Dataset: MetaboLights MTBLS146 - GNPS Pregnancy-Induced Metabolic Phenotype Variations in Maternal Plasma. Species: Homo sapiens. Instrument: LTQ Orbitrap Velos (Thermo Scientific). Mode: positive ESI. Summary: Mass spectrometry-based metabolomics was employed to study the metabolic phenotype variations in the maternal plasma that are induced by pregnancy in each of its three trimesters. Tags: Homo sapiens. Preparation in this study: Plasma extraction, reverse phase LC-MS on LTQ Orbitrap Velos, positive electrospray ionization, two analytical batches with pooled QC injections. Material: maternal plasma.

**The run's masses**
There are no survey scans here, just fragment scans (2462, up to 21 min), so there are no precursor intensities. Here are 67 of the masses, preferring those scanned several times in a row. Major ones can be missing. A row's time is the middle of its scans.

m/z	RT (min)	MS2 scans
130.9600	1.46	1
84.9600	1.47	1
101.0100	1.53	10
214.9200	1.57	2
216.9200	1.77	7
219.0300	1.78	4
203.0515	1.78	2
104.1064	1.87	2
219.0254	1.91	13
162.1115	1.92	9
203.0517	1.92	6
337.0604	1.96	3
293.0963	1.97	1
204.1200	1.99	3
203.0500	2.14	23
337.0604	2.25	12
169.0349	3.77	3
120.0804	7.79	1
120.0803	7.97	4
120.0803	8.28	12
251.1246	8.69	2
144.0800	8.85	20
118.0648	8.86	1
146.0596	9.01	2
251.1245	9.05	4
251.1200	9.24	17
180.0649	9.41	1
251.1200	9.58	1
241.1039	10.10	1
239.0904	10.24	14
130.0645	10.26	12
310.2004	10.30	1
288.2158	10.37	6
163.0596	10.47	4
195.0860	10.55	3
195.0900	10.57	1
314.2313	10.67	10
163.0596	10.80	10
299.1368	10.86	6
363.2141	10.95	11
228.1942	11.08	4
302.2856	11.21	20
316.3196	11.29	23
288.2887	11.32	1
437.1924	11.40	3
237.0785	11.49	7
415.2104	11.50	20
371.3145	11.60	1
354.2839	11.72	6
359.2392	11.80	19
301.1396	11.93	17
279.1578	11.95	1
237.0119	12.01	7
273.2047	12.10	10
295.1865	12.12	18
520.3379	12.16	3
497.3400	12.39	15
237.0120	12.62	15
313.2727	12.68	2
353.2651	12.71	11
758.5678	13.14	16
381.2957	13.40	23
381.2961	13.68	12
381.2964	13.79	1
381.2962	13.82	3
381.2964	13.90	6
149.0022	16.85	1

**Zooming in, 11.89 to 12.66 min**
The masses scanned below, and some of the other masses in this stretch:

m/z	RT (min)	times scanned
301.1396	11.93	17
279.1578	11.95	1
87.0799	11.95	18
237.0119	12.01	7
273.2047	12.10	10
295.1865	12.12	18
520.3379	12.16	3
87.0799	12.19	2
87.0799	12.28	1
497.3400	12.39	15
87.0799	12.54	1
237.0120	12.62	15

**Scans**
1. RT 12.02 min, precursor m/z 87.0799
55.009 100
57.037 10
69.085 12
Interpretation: Tentative composition C5H11O+. A better scan would help confirm this. Some main peaks are unassigned, so the spectrum may be mixed.

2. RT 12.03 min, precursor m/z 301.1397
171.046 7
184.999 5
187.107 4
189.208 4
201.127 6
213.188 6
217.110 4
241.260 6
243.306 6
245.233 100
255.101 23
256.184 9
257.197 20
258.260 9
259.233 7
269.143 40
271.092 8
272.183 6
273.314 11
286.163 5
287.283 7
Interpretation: Tentative composition C16H22NaO4+. Another ion of the same compound would help confirm this. Some main peaks are unassigned, so the spectrum may be mixed.

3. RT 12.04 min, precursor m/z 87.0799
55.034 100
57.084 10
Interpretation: Tentative composition C5H11O+. A better scan would help confirm this. Some main peaks are unassigned, so the spectrum may be mixed.

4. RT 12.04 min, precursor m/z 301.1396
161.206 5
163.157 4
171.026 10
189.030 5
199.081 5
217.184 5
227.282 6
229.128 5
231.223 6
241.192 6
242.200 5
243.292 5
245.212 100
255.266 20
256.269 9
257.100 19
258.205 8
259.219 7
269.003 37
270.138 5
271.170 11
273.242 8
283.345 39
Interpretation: Tentative composition C16H22NaO4+. Another ion of the same compound would help confirm this. Some main peaks are unassigned, so the spectrum may be mixed.

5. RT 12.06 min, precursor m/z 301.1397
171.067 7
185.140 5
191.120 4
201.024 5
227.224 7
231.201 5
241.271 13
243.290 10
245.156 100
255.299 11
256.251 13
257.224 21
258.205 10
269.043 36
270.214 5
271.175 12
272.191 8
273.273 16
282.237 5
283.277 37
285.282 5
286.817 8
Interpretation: Tentative composition C16H22NaO4+. Another ion of the same compound would help confirm this. Some main peaks are unassigned, so the spectrum may be mixed.

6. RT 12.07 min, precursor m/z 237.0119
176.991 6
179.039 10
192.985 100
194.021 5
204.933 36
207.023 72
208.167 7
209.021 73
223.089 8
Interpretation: Reads as inorganic or metal-containing ion. A better scan would help confirm this.

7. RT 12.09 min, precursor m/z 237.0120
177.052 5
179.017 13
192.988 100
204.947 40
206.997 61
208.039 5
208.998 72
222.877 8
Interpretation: Reads as inorganic or metal-containing ion. A better scan would help confirm this.

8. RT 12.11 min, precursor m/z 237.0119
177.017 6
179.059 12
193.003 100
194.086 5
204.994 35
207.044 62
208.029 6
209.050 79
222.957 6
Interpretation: Reads as inorganic or metal-containing ion. A better scan would help confirm this.

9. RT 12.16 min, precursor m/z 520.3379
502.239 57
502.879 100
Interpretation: Tentative composition C26H51NO7P+. A better scan would help confirm this. Some main peaks are unassigned, so the spectrum may be mixed.

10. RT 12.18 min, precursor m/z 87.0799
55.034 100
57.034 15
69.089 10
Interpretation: Ion formula C5H11O+; adduct and structure open. A better scan would help confirm this. Some main peaks are unassigned, so the spectrum may be mixed.

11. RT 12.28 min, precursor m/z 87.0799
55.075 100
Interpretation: Tentative composition C5H11O+. A better scan would help confirm this. Some main peaks are unassigned, so the spectrum may be mixed.

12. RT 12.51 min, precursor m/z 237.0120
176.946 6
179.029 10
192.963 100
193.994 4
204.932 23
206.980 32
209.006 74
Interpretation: Reads as inorganic or metal-containing ion. A better scan would help confirm this.

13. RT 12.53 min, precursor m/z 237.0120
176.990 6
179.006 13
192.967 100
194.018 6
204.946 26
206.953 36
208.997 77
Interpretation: Reads as inorganic or metal-containing ion. A better scan would help confirm this.

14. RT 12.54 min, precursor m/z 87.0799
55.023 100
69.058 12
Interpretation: Tentative composition C5H11O+. Some main peaks are unassigned, so the spectrum may be mixed.

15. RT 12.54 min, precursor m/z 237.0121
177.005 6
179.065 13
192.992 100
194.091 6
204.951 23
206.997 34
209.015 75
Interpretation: Reads as inorganic or metal-containing ion. A better scan would help confirm this.

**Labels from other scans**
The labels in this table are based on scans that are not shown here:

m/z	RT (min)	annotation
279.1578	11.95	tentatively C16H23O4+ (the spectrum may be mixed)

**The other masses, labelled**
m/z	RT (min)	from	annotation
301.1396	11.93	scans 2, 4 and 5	tentatively C16H22NaO4+ (the spectrum may be mixed)
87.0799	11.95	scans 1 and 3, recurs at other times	tentatively C5H11O+ (the spectrum may be mixed) (perhaps background, or a peak's tail)
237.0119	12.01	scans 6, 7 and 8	probably an inorganic or metal-containing ion
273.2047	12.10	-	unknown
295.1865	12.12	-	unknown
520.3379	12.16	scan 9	tentatively C26H51NO7P+ (the spectrum may be mixed)
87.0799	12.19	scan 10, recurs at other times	probably C5H11O+ (the spectrum may be mixed) (perhaps background, or a peak's tail)
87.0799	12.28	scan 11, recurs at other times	tentatively C5H11O+ (the spectrum may be mixed) (perhaps background, or a peak's tail)
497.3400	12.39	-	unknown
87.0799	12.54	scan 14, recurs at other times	tentatively C5H11O+ (the spectrum may be mixed) (perhaps background, or a peak's tail)
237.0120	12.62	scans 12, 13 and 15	probably an inorganic or metal-containing ion